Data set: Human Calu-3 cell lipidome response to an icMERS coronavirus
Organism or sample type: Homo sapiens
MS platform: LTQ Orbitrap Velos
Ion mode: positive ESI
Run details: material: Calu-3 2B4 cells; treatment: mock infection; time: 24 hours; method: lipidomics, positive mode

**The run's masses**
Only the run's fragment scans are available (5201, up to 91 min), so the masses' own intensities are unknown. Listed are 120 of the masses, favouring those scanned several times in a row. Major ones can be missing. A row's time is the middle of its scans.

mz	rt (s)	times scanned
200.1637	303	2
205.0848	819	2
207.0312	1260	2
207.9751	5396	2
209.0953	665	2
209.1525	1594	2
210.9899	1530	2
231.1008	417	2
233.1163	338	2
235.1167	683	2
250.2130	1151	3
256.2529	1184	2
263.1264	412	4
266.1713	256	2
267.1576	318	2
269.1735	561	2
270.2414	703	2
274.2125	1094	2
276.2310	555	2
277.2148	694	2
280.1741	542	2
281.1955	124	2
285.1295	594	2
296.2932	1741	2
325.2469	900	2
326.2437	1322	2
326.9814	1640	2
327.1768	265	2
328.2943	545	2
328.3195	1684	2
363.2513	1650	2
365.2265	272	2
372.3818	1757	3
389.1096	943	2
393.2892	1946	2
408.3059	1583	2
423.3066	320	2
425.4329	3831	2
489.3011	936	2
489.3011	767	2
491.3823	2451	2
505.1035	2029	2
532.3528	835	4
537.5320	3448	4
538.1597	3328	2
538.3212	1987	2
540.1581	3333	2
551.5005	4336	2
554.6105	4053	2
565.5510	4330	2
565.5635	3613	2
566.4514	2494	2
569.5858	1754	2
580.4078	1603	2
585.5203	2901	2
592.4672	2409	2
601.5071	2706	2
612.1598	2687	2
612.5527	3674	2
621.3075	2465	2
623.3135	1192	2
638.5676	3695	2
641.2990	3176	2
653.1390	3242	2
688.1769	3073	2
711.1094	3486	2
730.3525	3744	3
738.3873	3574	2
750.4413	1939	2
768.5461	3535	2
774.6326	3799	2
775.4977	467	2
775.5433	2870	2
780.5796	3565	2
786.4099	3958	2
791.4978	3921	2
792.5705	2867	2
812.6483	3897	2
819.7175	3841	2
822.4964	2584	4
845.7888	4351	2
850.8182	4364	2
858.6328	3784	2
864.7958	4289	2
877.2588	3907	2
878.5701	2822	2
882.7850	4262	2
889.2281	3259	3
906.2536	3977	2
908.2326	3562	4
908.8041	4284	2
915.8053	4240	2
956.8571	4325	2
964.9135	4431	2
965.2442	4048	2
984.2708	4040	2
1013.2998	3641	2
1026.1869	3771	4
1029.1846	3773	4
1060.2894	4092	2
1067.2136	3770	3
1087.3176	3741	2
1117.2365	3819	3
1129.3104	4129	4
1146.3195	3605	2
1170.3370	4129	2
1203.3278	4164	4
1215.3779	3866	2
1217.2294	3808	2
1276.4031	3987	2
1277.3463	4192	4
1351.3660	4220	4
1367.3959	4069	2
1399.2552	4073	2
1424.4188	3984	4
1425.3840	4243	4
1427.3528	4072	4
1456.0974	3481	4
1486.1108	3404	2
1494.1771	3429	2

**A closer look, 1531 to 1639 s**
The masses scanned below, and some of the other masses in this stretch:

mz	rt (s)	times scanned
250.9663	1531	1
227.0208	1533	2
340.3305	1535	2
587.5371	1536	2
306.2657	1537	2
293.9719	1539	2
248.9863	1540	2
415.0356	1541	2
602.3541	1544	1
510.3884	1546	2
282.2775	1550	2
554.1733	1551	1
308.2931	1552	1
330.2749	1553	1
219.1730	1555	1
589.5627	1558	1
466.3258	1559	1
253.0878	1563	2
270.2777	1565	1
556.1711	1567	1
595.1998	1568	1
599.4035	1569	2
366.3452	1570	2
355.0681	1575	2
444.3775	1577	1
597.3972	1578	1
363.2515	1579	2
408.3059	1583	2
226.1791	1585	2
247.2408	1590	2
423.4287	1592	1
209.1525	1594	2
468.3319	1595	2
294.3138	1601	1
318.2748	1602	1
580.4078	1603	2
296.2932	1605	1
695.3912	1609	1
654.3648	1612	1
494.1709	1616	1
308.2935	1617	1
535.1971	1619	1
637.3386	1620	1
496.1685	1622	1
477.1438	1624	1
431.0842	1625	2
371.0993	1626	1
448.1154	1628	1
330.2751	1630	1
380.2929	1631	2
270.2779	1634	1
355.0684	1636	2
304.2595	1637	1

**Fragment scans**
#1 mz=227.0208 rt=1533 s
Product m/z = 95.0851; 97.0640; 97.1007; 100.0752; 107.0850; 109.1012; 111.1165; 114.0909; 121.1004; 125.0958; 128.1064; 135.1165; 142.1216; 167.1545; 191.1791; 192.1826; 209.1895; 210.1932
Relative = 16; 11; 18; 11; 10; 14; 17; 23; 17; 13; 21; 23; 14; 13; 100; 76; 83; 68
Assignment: No formula scored well. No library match.

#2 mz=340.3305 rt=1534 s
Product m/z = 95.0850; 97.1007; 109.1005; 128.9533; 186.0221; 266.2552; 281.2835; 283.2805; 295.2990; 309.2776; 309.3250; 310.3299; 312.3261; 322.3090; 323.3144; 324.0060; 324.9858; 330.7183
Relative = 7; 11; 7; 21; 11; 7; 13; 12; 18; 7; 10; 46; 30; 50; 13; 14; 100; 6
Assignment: By mass alone: 109.1005 C8H13+, 97.1007 C7H13+, 95.0850 C7H11+. No formula scored well. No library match.

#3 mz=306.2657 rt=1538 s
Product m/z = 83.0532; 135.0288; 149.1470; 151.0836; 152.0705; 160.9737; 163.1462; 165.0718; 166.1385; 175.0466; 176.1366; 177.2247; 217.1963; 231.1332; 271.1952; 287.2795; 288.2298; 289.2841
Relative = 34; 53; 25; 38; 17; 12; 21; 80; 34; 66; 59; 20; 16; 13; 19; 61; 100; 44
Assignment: Losses from the precursor: C5H7NO3 to 177.2247. No formula scored well. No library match.

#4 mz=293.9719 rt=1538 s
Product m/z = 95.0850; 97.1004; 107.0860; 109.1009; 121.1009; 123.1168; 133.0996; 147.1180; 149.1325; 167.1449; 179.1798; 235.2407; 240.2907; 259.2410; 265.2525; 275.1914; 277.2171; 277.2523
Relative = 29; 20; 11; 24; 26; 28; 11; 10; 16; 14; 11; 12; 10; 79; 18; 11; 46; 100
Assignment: No formula scored well. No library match.

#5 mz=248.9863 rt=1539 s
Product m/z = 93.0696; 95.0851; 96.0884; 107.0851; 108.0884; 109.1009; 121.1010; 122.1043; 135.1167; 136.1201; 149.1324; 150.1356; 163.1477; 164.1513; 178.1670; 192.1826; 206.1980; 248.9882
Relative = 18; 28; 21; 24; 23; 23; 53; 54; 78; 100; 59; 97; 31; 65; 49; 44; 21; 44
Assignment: No formula scored well. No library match.

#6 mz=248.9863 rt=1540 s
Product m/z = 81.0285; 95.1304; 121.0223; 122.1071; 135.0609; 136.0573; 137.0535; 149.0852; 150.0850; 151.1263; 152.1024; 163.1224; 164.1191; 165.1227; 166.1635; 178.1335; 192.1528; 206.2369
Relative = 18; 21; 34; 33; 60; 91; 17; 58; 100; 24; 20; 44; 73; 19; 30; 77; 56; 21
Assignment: No formula scored well. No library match.

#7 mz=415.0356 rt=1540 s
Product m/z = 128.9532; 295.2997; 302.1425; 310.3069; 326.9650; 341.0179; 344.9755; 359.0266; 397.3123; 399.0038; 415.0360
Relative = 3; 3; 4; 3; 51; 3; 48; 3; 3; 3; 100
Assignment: Likely inorganic or metal-containing ion.

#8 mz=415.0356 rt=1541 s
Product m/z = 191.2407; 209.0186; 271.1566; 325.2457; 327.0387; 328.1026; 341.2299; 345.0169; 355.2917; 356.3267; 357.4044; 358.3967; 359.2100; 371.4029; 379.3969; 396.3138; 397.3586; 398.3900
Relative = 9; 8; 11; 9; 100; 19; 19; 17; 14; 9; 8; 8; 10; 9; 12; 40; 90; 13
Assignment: Likely inorganic or metal-containing ion. A better scan would help confirm this.

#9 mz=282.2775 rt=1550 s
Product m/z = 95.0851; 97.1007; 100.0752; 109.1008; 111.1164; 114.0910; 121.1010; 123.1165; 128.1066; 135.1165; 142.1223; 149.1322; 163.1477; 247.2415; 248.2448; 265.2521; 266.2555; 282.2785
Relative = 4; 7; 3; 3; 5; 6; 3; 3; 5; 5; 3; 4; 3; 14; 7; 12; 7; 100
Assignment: Tentatively the lipid FA 18:1 amide (C18H35NO, [M+H]+).
Annotated peaks:
m/z 282.2785 C18H36NO+ (precursor)
m/z 265.2521 C18H33O+ (loss of NH3)
m/z 247.2415 C18H31+ (loss of H2O + NH3)
m/z 149.1322 C11H17+
m/z 142.1223 C8H16NO+
m/z 135.1165 C10H15+
m/z 128.1066 C7H14NO+
m/z 123.1165 C9H15+
m/z 121.1010 C9H13+
m/z 114.0910 C6H12NO+
m/z 111.1164 C8H15+
m/z 109.1008 C8H13+
m/z 100.0752 C5H10NO+
m/z 97.1007 C7H13+
m/z 95.0851 C7H11+

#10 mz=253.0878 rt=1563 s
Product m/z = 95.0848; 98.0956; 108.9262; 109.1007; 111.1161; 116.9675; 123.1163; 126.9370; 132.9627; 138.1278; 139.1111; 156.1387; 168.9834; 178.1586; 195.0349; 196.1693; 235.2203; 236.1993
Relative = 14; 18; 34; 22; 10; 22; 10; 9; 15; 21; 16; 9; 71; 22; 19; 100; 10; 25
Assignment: By mass alone: 123.1163 C9H15+, 111.1161 C8H15+, 109.1007 C8H13+, 95.0848 C7H11+. No formula scored well. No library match.

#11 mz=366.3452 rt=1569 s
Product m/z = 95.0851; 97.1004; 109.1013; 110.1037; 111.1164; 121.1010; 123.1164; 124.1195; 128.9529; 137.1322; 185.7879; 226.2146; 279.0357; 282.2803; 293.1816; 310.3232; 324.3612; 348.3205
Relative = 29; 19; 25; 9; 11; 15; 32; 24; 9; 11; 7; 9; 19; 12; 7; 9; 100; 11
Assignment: By mass alone: 137.1322 C10H17+, 123.1164 C9H15+, 121.1010 C9H13+, 111.1164 C8H15+, 109.1013 C8H13+, 97.1004 C7H13+, 95.0851 C7H11+. No formula scored well. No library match.

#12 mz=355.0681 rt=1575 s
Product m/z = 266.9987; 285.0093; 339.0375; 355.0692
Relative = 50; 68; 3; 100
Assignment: Likely siloxane background ion.

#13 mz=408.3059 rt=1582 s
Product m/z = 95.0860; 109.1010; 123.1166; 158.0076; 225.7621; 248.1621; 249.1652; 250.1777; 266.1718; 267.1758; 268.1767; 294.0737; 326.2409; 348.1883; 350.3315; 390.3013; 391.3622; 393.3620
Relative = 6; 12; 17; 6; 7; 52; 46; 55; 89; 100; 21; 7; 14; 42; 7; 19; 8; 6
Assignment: By mass alone: 123.1166 C9H15+, 109.1010 C8H13+, 95.0860 C7H11+. No formula scored well. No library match.

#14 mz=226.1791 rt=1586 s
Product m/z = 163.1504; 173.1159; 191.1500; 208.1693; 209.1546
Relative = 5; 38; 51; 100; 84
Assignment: The ion is C13H24NO2+. A better scan would help confirm this.

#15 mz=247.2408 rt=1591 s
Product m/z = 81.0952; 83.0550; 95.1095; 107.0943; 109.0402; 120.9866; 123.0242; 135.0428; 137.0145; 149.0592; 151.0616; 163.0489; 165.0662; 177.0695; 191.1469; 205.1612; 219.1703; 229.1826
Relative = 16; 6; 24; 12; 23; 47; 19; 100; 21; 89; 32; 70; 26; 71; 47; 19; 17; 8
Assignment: The ion is C18H31+. A better scan would help confirm this. Much of the strong signal is not assigned to this ion.

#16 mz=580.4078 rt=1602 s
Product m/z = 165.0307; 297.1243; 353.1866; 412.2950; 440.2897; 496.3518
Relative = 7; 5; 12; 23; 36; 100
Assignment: Ion formula probably C35H54N3O4+.
Annotated peaks:
m/z 496.3518 C30H46N3O3+ (loss of C5H8O)
m/z 440.2897 C26H38N3O3+
m/z 412.2950 C25H38N3O2+
m/z 353.1866 C21H25N2O3+
m/z 297.1243 C17H17N2O3+

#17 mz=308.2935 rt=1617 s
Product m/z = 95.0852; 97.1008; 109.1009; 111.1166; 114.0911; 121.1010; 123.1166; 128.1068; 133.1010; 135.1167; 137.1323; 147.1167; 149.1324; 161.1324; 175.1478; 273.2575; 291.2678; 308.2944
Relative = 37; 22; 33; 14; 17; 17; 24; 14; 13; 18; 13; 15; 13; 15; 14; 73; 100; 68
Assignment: Likely the lipid FA 20:2 amide (C20H37NO, [M+H]+).
Annotated peaks:
m/z 308.2944 C20H38NO+ (precursor)
m/z 291.2678 C20H35O+ (loss of NH3)
m/z 273.2575 C20H33+ (loss of H2O + NH3)
m/z 161.1324 C12H17+
m/z 149.1324 C11H17+
m/z 147.1167 C11H15+
m/z 137.1323 C10H17+
m/z 135.1167 C10H15+
m/z 133.1010 C10H13+
m/z 128.1068 C7H14NO+
m/z 123.1166 C9H15+
m/z 121.1010 C9H13+
m/z 114.0911 C6H12NO+
m/z 111.1166 C8H15+
m/z 109.1009 C8H13+
m/z 97.1008 C7H13+
m/z 95.0852 C7H11+

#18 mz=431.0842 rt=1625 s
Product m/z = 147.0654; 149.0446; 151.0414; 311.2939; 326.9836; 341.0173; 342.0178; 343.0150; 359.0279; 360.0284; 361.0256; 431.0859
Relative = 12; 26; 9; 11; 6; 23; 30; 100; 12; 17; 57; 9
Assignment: Likely metal adduct ion.

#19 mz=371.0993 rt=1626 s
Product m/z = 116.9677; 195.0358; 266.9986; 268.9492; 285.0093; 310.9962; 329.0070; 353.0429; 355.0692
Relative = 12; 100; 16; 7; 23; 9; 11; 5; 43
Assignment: Likely siloxane background ion.

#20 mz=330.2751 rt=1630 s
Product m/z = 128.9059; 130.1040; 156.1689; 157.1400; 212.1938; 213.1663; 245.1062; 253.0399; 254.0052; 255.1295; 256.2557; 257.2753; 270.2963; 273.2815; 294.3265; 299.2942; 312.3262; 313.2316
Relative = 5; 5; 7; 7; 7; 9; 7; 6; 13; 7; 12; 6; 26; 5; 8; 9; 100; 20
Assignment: The ion is C20H37NNaO+. This ion alone may not settle the call.

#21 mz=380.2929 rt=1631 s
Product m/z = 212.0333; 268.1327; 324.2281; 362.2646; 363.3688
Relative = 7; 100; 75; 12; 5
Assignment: The ion is C26H38NO+. A better scan would help confirm this. Much of the strong signal is not assigned to this ion.

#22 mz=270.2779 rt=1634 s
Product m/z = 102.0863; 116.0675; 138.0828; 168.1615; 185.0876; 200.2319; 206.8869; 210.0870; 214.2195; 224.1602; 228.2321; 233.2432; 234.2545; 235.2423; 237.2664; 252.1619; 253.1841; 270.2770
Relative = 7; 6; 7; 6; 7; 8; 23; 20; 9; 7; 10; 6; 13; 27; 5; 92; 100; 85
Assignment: Losses from the precursor: H2O + NH3 to 235.2423, C3H6 to 228.2321. No formula scored well. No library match.

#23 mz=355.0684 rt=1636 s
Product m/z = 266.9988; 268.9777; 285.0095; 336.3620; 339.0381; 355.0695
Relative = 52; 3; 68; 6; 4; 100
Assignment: Likely siloxane background ion.

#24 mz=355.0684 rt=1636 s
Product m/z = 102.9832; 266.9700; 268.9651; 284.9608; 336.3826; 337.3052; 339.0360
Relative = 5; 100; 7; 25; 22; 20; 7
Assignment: Likely siloxane background ion. A better scan would help confirm this.

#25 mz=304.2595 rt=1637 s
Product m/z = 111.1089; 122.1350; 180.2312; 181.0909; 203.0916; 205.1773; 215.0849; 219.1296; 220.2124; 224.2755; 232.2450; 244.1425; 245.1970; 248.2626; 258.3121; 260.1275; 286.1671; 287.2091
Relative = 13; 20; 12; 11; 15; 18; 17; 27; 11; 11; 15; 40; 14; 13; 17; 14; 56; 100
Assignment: The ion is C18H35NNaO+. This ion alone may not settle the call. Much of the strong signal is not assigned to this ion.

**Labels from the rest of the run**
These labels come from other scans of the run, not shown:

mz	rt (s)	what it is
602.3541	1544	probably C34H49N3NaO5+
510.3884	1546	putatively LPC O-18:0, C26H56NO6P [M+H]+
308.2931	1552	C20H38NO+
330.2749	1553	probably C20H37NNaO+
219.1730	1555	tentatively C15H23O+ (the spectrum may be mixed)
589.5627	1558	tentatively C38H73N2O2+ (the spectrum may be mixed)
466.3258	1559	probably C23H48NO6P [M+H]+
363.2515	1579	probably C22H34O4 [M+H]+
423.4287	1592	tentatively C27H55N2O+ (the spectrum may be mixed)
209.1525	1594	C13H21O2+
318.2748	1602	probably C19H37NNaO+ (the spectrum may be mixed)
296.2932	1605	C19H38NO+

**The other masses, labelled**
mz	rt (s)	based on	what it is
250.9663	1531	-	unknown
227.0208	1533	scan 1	unknown
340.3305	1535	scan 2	unknown
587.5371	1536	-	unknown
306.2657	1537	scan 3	unknown
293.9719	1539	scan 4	unknown
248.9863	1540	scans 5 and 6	unknown
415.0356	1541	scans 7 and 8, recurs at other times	probably an inorganic or metal-containing ion (perhaps background, or a peak's tail)
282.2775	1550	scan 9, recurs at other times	tentatively FA 18:1 amide, C18H35NO [M+H]+, usually a lab contaminant (perhaps background, or a peak's tail)
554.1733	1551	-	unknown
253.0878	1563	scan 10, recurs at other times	unknown (perhaps background, or a peak's tail)
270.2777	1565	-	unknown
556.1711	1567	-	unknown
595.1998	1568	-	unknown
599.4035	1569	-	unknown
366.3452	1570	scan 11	unknown
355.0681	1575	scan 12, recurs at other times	probably a siloxane background ion (perhaps background, or a peak's tail)
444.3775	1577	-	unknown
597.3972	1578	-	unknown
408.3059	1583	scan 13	unknown
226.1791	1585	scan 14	probably C13H24NO2+
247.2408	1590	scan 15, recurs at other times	probably C18H31+ (the spectrum may be mixed) (perhaps background, or a peak's tail)
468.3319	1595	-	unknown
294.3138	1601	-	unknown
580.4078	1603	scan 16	tentatively C35H54N3O4+
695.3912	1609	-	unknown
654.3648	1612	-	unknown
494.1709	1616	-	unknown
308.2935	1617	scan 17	likely FA 20:2 amide, C20H37NO [M+H]+
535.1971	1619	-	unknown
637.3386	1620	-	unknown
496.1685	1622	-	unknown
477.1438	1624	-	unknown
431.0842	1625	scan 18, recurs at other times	probably a metal adduct ion (perhaps background, or a peak's tail)
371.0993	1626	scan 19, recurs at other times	probably a siloxane background ion (perhaps background, or a peak's tail)
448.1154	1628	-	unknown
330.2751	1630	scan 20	probably C20H37NNaO+
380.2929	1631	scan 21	probably C26H38NO+ (the spectrum may be mixed)
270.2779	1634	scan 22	unknown
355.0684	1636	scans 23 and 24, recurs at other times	probably a siloxane background ion (perhaps background, or a peak's tail)
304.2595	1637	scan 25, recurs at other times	probably C18H35NNaO+ (the spectrum may be mixed) (perhaps background, or a peak's tail)